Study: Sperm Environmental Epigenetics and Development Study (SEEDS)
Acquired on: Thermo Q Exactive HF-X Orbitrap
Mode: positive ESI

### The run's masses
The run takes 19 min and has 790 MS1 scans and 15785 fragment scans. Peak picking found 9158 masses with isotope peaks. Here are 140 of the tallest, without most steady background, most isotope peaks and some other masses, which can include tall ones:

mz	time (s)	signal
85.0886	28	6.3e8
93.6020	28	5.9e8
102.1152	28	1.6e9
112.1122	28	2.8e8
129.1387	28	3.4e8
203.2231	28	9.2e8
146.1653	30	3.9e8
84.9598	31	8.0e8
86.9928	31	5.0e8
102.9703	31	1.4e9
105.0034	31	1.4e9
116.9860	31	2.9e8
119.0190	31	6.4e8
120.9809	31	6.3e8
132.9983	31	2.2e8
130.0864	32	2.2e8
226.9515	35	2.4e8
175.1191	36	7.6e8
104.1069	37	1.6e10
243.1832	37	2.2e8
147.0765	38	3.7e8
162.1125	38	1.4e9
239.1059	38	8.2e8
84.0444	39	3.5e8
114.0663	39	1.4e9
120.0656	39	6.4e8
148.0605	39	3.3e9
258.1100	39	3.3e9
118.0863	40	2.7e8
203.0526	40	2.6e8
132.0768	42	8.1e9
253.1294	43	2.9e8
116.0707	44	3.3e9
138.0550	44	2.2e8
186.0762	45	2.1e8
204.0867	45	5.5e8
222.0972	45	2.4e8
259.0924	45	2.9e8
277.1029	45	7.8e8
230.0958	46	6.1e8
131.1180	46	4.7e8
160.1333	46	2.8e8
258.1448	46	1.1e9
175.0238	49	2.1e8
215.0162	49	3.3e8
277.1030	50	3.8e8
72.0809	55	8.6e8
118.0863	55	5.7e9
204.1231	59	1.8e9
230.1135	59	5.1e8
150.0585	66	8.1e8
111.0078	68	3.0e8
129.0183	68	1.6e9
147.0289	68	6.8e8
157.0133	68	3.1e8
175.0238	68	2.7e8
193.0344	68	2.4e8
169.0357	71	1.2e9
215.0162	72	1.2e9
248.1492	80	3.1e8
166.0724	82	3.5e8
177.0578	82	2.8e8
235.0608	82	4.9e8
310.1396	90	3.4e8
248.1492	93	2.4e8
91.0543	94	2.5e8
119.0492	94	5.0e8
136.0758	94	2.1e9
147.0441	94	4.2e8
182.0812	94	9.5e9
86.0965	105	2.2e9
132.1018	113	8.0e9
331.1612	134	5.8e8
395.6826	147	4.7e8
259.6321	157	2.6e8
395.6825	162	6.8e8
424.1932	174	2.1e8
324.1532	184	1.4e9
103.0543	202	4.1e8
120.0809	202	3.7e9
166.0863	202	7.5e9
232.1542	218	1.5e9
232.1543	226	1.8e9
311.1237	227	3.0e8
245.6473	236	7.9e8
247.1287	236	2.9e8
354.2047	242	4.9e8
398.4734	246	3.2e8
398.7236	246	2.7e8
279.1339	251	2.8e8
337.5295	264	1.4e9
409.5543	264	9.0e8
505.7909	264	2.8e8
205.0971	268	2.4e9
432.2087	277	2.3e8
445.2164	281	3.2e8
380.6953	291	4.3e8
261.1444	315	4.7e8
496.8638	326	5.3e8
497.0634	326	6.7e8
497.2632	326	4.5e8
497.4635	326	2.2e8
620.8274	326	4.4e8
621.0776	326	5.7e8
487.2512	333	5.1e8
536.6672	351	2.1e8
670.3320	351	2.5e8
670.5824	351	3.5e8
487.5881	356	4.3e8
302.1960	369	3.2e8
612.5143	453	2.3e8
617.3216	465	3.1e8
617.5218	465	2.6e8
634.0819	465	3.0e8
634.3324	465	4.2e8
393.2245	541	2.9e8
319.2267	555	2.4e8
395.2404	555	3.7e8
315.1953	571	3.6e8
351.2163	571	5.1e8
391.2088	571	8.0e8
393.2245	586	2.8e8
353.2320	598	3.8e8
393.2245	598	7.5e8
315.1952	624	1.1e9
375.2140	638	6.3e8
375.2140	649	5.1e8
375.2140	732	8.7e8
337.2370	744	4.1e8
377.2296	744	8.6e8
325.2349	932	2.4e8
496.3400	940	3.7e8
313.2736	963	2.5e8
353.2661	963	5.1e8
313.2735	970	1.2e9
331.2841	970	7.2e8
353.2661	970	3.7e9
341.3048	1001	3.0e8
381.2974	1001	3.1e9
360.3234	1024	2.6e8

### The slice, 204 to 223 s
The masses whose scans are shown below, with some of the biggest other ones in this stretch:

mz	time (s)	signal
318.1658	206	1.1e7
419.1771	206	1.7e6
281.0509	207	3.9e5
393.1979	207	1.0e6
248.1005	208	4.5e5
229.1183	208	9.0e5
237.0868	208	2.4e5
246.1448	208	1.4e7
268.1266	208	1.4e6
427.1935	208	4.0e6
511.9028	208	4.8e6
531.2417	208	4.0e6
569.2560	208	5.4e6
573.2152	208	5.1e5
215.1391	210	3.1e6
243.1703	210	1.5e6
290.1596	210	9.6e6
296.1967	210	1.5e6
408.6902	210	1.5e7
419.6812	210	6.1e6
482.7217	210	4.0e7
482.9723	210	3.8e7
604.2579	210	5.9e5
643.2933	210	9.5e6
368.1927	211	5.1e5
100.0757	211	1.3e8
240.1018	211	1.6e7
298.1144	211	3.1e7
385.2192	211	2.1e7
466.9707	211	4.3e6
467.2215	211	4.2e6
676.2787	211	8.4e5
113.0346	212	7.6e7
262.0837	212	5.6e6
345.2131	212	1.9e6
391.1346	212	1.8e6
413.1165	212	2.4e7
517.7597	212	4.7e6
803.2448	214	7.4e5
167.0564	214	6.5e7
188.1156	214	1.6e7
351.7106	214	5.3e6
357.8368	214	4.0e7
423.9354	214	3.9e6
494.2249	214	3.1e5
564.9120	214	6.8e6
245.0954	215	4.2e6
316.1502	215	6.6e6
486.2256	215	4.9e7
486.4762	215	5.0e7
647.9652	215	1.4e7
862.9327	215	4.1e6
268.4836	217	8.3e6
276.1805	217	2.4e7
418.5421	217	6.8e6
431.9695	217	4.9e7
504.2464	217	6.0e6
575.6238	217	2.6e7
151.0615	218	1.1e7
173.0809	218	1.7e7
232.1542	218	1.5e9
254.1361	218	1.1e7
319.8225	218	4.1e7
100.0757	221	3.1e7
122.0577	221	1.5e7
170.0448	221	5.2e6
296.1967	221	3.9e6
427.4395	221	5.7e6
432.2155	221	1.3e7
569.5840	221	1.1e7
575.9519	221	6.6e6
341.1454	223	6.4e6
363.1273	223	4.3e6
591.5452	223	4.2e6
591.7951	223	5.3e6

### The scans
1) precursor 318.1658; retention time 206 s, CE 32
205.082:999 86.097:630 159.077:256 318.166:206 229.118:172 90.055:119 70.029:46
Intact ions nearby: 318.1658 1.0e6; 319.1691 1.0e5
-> C13H24N3O6+; most likely C13H23N3O6 as [M+H]+. No structure assigned. Confidence 0.99. Class: Carboxylic acids and derivatives.
Peak formulas, by exact mass:
- 318.166: C13H24N3O6+ (precursor)
- 229.118: C10H17N2O4+ (C3H7NO2 lost)
- 205.082: C7H13N2O5+
- 159.077: C6H11N2O3+
- 90.055: C3H8NO2+
- 86.097: C5H12N+
- 70.029: C3H4NO+
Structure candidates for C13H23N3O6 [M+H]+, most likely first:
- Leu-Asp-Ala, CC(C)CC(N)C(=O)NC(CC(=O)O)C(=O)NC(C)C(=O)O, p=7%
- Ile-Asp-Ala, CCC(C)C(N)C(=O)NC(CC(=O)O)C(=O)NC(C)C(=O)O, p=7%
- something else, p=86%

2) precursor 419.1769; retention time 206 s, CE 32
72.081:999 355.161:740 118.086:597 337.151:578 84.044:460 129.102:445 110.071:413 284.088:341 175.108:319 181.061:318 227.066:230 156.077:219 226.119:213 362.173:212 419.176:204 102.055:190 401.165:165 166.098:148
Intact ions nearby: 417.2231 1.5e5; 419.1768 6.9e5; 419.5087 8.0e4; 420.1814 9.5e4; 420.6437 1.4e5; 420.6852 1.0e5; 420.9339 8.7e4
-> C16H27N4O9+; most likely C16H26N4O9 as [M+H]+. No structure assigned. Confidence 1.00. Class: Polypeptides.
Peak formulas, by exact mass:
- 419.176: C16H27N4O9+ (precursor)
- 355.161: C15H23N4O6+ (CH2O2 + H2O lost)
- 284.088: C11H14N3O6+
- 227.066: C9H11N2O5+
- 226.119: C10H16N3O3+
- 181.061: C8H9N2O3+
- 175.108: C7H15N2O3+
- 166.098: C8H12N3O+
- 156.077: C6H10N3O2+
- 129.102: C6H13N2O+
- 118.086: C5H12NO2+
- 110.071: C5H8N3+
- 102.055: C4H8NO2+
- 84.044: C4H6NO+
- 72.081: C4H10N+
Structure candidates for C16H26N4O9 [M+H]+, most likely first:
- CC(C)C(NC(=O)CNC(=O)C(CC(=O)O)NC(=O)C(N)CCC(=O)O)C(=O)O (in silico), p=18%
- something else, p=82%

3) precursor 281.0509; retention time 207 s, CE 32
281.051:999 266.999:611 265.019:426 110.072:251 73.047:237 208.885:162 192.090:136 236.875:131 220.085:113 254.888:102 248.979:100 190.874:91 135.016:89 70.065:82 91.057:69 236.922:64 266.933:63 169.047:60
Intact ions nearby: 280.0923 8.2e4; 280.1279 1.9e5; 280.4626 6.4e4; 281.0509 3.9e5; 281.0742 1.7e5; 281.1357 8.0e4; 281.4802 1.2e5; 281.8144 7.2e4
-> Likely siloxane background ion. Confidence 0.95. The spectrum may be mixed.

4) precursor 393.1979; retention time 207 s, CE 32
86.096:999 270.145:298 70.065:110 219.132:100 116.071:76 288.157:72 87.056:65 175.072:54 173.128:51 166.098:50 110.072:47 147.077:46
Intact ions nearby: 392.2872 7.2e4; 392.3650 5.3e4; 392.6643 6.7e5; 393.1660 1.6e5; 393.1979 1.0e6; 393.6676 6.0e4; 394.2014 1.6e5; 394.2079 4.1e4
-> Ion formula probably C15H29N4O8+. Confidence 0.58.
Peak formulas, by exact mass:
- 270.145: C12H20N3O4+
- 175.072: C6H11N2O4+
- 173.128: C8H17N2O2+
- 166.098: C8H12N3O+
- 147.077: C5H11N2O3+
- 116.071: C5H10NO2+
- 110.072: C5H8N3+
- 87.056: C3H7N2O+
- 86.096: C5H12N+
- 70.065: C4H8N+

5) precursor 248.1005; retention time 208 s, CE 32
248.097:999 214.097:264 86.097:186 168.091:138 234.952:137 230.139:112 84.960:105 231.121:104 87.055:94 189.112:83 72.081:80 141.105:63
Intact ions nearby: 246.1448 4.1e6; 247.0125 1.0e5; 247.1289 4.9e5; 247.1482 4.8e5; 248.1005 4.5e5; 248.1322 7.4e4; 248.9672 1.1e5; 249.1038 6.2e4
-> Small ions: 87.055 C3H7N2O+, 86.097 C5H12N+, 72.081 C4H10N+.

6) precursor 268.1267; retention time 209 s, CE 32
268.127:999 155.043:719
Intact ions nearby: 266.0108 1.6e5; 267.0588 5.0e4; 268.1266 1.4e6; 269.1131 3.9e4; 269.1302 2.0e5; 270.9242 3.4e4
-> C10H19N3NaO4+; most likely C10H19N3O4 as [M+Na]+. No structure assigned. Confidence 0.98.
Peak formulas, by exact mass:
- 268.127: C10H19N3NaO4+ (precursor)
- 155.043: C4H8N2NaO3+

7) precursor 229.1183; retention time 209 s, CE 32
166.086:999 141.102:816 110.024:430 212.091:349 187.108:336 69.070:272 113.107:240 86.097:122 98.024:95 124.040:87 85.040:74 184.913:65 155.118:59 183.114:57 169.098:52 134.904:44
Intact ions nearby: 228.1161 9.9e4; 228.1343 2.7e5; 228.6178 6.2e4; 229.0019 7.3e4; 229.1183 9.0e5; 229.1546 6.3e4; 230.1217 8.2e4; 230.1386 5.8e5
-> Ion formula C10H17N2O4+; adduct and structure open. Confidence 1.00. Class: Carboxylic acids and derivatives.
Peak formulas, by exact mass:
- 212.091: C10H14NO4+ (NH3 lost)
- 187.108: C8H15N2O3+ (C2H2O lost)
- 169.098: C8H13N2O2+ (C2H4O2 lost)
- 166.086: C9H12NO2+ (CH5NO2 lost)
- 155.118: C8H15N2O+ (C2H2O3 lost)
- 141.102: C7H13N2O+ (C3H4O3 lost)
- 124.040: C6H6NO2+
- 113.107: C6H13N2+
- 110.024: C5H4NO2+
- 98.024: C4H4NO2+
- 86.097: C5H12N+
- 85.040: C3H5N2O+
- 69.070: C5H9+

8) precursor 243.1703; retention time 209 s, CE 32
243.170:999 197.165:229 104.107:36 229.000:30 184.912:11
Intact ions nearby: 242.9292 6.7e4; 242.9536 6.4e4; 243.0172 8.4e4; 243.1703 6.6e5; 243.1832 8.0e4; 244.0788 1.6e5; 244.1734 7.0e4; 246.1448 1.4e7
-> Ion formula C12H23N2O3+; adduct and structure open. Confidence 0.98. Class: Carboxylic acids and derivatives.
Peak formulas, by exact mass:
- 243.170: C12H23N2O3+ (precursor)
- 197.165: C11H21N2O+ (CH2O2 lost)
- 104.107: C5H14NO+

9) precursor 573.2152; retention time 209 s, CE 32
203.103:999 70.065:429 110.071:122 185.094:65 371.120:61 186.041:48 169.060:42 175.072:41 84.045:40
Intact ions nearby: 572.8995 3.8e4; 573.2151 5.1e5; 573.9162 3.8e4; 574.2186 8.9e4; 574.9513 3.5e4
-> Small ions: 110.071 C5H8N3+, 70.065 C4H8N+. Tentative formulas, best first: C22H33N6O12+, score 0.34.

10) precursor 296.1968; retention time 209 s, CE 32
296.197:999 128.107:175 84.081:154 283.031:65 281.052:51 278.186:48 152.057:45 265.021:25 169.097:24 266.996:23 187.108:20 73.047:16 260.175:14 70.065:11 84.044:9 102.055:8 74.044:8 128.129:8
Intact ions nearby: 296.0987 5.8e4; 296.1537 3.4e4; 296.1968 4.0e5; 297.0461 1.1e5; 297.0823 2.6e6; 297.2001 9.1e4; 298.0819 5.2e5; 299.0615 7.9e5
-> Neutral losses: H2O to 278.186. Small ions: 169.097 C8H13N2O2+, 128.107 C7H14NO+, 84.081 C5H10N+, 70.065 C4H8N+.

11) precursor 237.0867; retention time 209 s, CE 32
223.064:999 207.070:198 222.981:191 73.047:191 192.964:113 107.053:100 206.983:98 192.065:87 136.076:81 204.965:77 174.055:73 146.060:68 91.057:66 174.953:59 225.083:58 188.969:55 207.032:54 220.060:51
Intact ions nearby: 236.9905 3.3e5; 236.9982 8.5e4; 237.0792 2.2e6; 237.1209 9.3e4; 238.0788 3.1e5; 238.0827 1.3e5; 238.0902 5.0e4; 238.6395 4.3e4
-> Likely siloxane background ion. Confidence 0.95. The spectrum may be mixed.

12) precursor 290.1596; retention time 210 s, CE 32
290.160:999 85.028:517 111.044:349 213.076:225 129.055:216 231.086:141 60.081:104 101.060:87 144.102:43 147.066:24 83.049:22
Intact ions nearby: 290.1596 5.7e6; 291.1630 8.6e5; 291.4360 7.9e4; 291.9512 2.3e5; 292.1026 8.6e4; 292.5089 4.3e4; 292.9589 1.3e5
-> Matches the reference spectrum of CAR 6:1;O2: C13H23NO6, ion [M+H]+.
Peak formulas, by exact mass:
- 290.160: C13H24NO6+ (precursor)
- 231.086: C10H15O6+ (C3H9N lost)
- 213.076: C10H13O5+
- 144.102: C7H14NO2+
- 129.055: C6H9O3+
- 111.044: C6H7O2+
- 101.060: C5H9O2+
- 85.028: C4H5O2+
- 83.049: C5H7O+
- 60.081: C3H10N+

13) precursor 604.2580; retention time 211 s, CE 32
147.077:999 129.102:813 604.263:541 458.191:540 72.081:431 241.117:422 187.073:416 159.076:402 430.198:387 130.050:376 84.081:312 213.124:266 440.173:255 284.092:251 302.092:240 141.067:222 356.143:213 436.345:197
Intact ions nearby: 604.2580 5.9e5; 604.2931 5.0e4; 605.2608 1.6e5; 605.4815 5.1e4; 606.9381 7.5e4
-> Small ions: 159.076 C6H11N2O3+, 147.077 C5H11N2O3+, 130.050 C5H8NO3+, 129.102 C6H13N2O+, 84.081 C5H10N+, 72.081 C4H10N+.

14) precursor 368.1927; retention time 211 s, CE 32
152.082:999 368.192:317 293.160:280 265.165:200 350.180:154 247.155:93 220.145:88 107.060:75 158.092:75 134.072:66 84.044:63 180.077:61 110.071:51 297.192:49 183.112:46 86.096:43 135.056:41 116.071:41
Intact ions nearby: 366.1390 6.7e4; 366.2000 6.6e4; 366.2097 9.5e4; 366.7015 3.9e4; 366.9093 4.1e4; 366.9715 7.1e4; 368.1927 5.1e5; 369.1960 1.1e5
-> C16H26N5O5+; most likely C16H25N5O5 as [M+H]+. No structure assigned. Confidence 0.97.
Peak formulas, by exact mass:
- 368.192: C16H26N5O5+ (precursor)
- 297.192: C14H25N4O3+ (C2HNO2 lost)
- 293.160: C14H21N4O3+ (C2H5NO2 lost)
- 265.165: C13H21N4O2+
- 220.145: C12H18N3O+
- 183.112: C9H15N2O2+
- 180.077: C8H10N3O2+
- 158.092: C6H12N3O2+
- 152.082: C7H10N3O+
- 135.056: C7H7N2O+
- 134.072: C7H8N3+
- 116.071: C5H10NO2+
- 110.071: C5H8N3+
- 107.060: C6H7N2+
- 86.096: C5H12N+
- 84.044: C4H6NO+

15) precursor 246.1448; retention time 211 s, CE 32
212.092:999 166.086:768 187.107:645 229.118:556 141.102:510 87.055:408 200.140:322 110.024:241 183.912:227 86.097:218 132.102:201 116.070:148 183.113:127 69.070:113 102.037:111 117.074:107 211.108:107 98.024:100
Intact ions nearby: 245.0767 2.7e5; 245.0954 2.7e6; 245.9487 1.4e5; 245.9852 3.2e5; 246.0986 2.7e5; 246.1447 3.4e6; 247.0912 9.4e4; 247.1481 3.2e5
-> Appears at about the same time as scan 6, and the two masses fit one molecule, C10H19N3O4, as [M+Na]+ there and [M+H]+ here. That would make the ion C10H20N3O4+.
Peak formulas, by exact mass:
- 229.118: C10H17N2O4+ (NH3 lost)
- 211.108: C10H15N2O3+ (H2O + NH3 lost)
- 200.140: C9H18N3O2+ (CH2O2 lost)
- 187.107: C8H15N2O3+ (C2H5NO lost)
- 183.113: C9H15N2O2+ (CH5NO2 lost)
- 166.086: C9H12NO2+
- 141.102: C7H13N2O+
- 132.102: C6H14NO2+
- 116.070: C5H10NO2+
- 110.024: C5H4NO2+
- 98.024: C4H4NO2+
- 87.055: C3H7N2O+
- 86.097: C5H12N+
- 69.070: C5H9+

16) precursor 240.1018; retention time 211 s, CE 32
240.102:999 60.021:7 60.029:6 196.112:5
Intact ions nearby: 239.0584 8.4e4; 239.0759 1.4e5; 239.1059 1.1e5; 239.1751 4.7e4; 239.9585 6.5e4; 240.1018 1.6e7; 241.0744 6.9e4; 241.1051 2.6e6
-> Ion formula probably C15H14NO2+. Confidence 0.68.
Peak formulas, by exact mass:
- 240.102: C15H14NO2+ (precursor)
- 196.112: C14H14N+ (CO2 lost)

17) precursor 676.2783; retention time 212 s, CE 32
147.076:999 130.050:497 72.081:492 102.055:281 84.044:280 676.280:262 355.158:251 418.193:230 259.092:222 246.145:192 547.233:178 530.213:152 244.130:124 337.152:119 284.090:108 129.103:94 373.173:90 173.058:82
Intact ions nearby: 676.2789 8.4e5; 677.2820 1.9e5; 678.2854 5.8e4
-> Small ions: 147.076 C5H11N2O3+, 130.050 C5H8NO3+, 129.103 C6H13N2O+, 102.055 C4H8NO2+, 84.044 C4H6NO+, 72.081 C4H10N+.

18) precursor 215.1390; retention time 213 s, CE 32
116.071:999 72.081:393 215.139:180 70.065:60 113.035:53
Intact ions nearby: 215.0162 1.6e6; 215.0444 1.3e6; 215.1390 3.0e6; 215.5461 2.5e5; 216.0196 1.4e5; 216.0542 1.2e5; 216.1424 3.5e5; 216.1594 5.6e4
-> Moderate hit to Valylproline, CC(C)C(N)C(=O)N1CCCC1C(=O)O; C10H18N2O3 as [M+H]+. The formula is firmer than the structure. (Carboxylic acids and derivatives).
Peak formulas, by exact mass:
- 215.139: C10H19N2O3+ (precursor)
- 116.071: C5H10NO2+ (C5H9NO lost)
- 72.081: C4H10N+
- 70.065: C4H8N+

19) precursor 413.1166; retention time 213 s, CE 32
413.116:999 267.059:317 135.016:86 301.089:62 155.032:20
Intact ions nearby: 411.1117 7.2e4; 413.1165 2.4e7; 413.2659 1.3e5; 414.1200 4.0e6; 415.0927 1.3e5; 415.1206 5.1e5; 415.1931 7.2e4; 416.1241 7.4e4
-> C15H22N2NaO10+; most likely C15H22N2O10 as [M+Na]+. No structure assigned. Confidence 0.99. Class: Pyrimidine nucleosides.
Peak formulas, by exact mass:
- 413.116: C15H22N2NaO10+ (precursor)
- 267.059: C9H12N2NaO6+
- 155.032: C5H8NaO4+
- 135.016: C4H4N2NaO2+

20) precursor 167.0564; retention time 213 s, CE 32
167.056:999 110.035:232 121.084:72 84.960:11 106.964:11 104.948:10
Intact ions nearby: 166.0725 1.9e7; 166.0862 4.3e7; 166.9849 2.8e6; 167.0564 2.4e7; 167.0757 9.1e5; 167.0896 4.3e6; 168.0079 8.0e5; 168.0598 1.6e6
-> Likely 1-Methylxanthine, Cn1c(=O)[nH]c2nc[nH]c2c1=O (C6H6N4O2, [M+H]+). Confidence 0.87.
Peak formulas, by exact mass:
- 167.056: C6H7N4O2+ (precursor)
- 110.035: C4H4N3O+ (C2H3NO lost)
Structure candidates for C6H6N4O2 [M+H]+, most likely first:
- 1-Methylxanthine, Cn1c(=O)[nH]c2nc[nH]c2c1=O, p=87%
- something else, p=13%

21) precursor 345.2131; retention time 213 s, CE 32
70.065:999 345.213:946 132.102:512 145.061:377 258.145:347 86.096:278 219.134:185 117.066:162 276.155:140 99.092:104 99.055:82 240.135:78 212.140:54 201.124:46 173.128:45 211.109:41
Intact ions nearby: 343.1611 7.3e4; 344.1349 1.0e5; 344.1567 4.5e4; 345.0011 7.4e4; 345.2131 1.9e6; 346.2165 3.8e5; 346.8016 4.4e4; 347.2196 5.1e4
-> C15H29N4O5+; most likely C15H28N4O5 as [M+H]+. No structure assigned. Confidence 0.92.
Peak formulas, by exact mass:
- 345.213: C15H29N4O5+ (precursor)
- 276.155: C11H22N3O5+ (C4H7N lost)
- 258.145: C11H20N3O4+ (C4H9NO lost)
- 219.134: C9H19N2O4+
- 212.140: C10H18N3O2+
- 201.124: C9H17N2O3+
- 145.061: C5H9N2O3+
- 132.102: C6H14NO2+
- 117.066: C4H9N2O2+
- 99.092: C5H11N2+
- 99.055: C4H7N2O+
- 86.096: C5H12N+
- 70.065: C4H8N+

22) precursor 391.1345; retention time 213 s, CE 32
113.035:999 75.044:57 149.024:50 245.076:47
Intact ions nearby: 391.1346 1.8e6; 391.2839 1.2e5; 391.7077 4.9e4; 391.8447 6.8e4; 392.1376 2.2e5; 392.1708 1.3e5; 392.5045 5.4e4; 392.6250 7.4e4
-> Elutes with scan 19, and together they fit one molecule, C15H22N2O10, as [M+Na]+ there and [M+H]+ here. The ion is then C15H23N2O10+.
Peak formulas, by exact mass:
- 245.076: C9H13N2O6+
- 149.024: C8H5O3+
- 113.035: C4H5N2O2+
- 75.044: C3H7O2+

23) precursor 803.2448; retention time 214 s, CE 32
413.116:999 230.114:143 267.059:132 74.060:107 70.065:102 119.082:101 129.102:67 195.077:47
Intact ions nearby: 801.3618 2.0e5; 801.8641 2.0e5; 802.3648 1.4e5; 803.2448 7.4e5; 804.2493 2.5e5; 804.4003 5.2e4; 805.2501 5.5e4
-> Small ions: 129.102 C6H13N2O+, 119.082 C4H11N2O2+, 74.060 C3H8NO+, 70.065 C4H8N+.

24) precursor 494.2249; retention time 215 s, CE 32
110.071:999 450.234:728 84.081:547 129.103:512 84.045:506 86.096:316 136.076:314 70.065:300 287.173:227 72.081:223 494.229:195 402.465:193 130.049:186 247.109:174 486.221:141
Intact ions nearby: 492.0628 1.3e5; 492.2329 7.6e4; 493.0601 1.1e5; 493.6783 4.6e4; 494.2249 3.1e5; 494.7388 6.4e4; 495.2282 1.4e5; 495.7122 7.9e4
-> Ion formula probably C22H32N5O8+. This spectrum alone may not be enough to confirm it. Confidence 0.77.
Peak formulas, by exact mass:
- 494.229: C22H32N5O8+ (precursor)
- 450.234: C21H32N5O6+ (CO2 lost)
- 247.109: C13H15N2O3+
- 136.076: C8H10NO+
- 110.071: C5H8N3+
- 86.096: C5H12N+
- 84.081: C5H10N+
- 84.045: C4H6NO+
- 72.081: C4H10N+
- 70.065: C4H8N+
Structure candidates for C22H31N5O8 [M+H]+, most likely first:
- CC(C)C(NC(=O)C(N)Cc1ccccc1)C(=O)NC(CC(N)=O)C(=O)NC(CC(=O)O)C(=O)O (in silico), p=13%
- something else, p=87%

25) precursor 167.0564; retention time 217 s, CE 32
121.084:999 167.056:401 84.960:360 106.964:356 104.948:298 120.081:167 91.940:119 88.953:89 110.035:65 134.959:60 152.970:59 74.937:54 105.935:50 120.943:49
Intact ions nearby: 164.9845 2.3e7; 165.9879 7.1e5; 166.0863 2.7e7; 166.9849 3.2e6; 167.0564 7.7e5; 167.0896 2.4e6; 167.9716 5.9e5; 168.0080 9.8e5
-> Ion formula C6H7N4O2+; adduct and structure open. This scan alone may not settle the call. Some main peaks are unassigned, so the spectrum may be mixed. The spectrum may be mixed.

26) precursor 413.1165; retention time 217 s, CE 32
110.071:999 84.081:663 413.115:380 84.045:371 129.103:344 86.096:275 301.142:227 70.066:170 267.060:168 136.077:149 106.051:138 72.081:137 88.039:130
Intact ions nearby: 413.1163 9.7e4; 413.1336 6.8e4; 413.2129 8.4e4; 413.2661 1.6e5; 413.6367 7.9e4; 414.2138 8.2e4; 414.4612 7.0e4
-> C15H22N2NaO10+; most likely C15H22N2O10 as [M+Na]+. No structure assigned. This scan alone may not settle the call. Confidence 0.90. The spectrum may be mixed.
Peak formulas, by exact mass:
- 413.115: C15H22N2NaO10+ (precursor)
- 129.103: C6H13N2O+
- 88.039: C3H6NO2+
- 86.096: C5H12N+
- 84.081: C5H10N+
- 84.045: C4H6NO+
- 72.081: C4H10N+
- 70.066: C4H8N+

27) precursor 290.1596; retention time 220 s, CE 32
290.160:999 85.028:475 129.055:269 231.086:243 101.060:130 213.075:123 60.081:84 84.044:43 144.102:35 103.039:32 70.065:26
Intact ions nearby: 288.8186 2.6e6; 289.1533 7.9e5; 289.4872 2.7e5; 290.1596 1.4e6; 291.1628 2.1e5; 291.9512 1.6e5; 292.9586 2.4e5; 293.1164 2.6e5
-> Tentatively the lipid CAR 6:1;O2 (C13H23NO6, [M+H]+). Confidence 0.72.
Peak formulas, by exact mass:
- 290.160: C13H24NO6+ (precursor)
- 231.086: C10H15O6+ (C3H9N lost)
- 213.075: C10H13O5+
- 144.102: C7H14NO2+
- 129.055: C6H9O3+
- 103.039: C4H7O3+
- 101.060: C5H9O2+
- 85.028: C4H5O2+
- 84.044: C4H6NO+
- 70.065: C4H8N+
- 60.081: C3H10N+

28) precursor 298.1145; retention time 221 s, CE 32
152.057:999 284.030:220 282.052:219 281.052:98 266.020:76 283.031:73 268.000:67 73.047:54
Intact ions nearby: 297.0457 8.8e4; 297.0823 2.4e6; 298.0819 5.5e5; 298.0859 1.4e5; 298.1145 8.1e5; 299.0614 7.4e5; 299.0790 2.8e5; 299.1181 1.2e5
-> Ion formula probably C11H16N5O5+. Confidence 0.64.
Peak formulas, by exact mass:
- 152.057: C5H6N5O+

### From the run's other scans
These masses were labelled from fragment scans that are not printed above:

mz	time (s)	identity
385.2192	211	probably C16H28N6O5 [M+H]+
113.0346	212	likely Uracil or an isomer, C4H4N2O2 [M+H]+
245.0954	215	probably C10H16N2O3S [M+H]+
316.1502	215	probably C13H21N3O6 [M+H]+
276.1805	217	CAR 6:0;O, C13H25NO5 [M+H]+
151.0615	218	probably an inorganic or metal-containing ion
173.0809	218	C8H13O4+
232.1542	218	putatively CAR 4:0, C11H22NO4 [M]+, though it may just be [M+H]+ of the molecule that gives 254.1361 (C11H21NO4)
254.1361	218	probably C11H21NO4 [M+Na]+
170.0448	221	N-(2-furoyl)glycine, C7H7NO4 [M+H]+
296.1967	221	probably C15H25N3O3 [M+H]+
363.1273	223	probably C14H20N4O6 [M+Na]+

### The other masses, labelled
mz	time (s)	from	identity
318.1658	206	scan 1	probably C13H23N3O6 [M+H]+
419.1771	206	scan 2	probably C16H26N4O9 [M+H]+
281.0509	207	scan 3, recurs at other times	probably a siloxane background ion (perhaps background, or a peak's tail)
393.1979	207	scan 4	tentatively C15H29N4O8+
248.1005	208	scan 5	unknown
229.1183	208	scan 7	C10H17N2O4+
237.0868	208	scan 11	probably a siloxane background ion
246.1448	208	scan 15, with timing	probably [M+H]+ of the molecule that gives 268.1266 (C10H19N3O4)
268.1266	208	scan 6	probably C10H19N3O4 [M+Na]+
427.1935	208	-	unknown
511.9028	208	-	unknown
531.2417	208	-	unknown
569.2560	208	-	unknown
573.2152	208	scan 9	unknown
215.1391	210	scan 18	tentatively Valylproline or an isomer, C10H18N2O3 [M+H]+
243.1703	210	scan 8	C12H23N2O3+
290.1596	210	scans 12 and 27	putatively CAR 6:1;O2, C13H23NO6 [M+H]+
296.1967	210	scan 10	unknown
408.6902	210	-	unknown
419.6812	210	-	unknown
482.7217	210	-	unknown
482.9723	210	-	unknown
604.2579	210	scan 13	unknown
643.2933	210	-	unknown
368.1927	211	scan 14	probably C16H25N5O5 [M+H]+
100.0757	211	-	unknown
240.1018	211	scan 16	tentatively C15H14NO2+
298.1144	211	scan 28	tentatively C11H16N5O5+
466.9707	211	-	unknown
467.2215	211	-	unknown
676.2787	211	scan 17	unknown
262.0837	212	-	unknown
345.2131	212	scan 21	probably C15H28N4O5 [M+H]+
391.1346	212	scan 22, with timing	probably [M+H]+ of the molecule that gives 413.1165 (C15H22N2O10)
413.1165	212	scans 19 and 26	probably C15H22N2O10 [M+Na]+
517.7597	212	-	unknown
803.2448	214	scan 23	unknown
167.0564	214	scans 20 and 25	likely 1-Methylxanthine, C6H6N4O2 [M+H]+
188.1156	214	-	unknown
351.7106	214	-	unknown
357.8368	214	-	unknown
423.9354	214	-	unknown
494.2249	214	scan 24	tentatively C22H32N5O8+
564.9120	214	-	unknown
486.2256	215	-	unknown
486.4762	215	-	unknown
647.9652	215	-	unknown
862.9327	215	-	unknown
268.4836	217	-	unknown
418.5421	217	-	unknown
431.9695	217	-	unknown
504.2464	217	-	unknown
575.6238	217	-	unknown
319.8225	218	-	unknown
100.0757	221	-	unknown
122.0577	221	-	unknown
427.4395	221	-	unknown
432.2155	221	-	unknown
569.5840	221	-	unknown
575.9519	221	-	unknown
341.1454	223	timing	probably [M+H]+ of the molecule that gives 363.1273 (C14H20N4O6)
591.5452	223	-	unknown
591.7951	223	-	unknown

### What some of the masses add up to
- At 208 s, 2 masses probably come from one molecule, C10H19N3O4: 268.1266 [M+Na]+ and 246.1448 [M+H]+.
- At 212 s, 2 masses probably come from one molecule, C15H22N2O10: 413.1165 [M+Na]+ and 391.1346 [M+H]+.
- At 223 s, 2 masses probably come from one molecule, C14H20N4O6: 363.1273 [M+Na]+ and 341.1454 [M+H]+.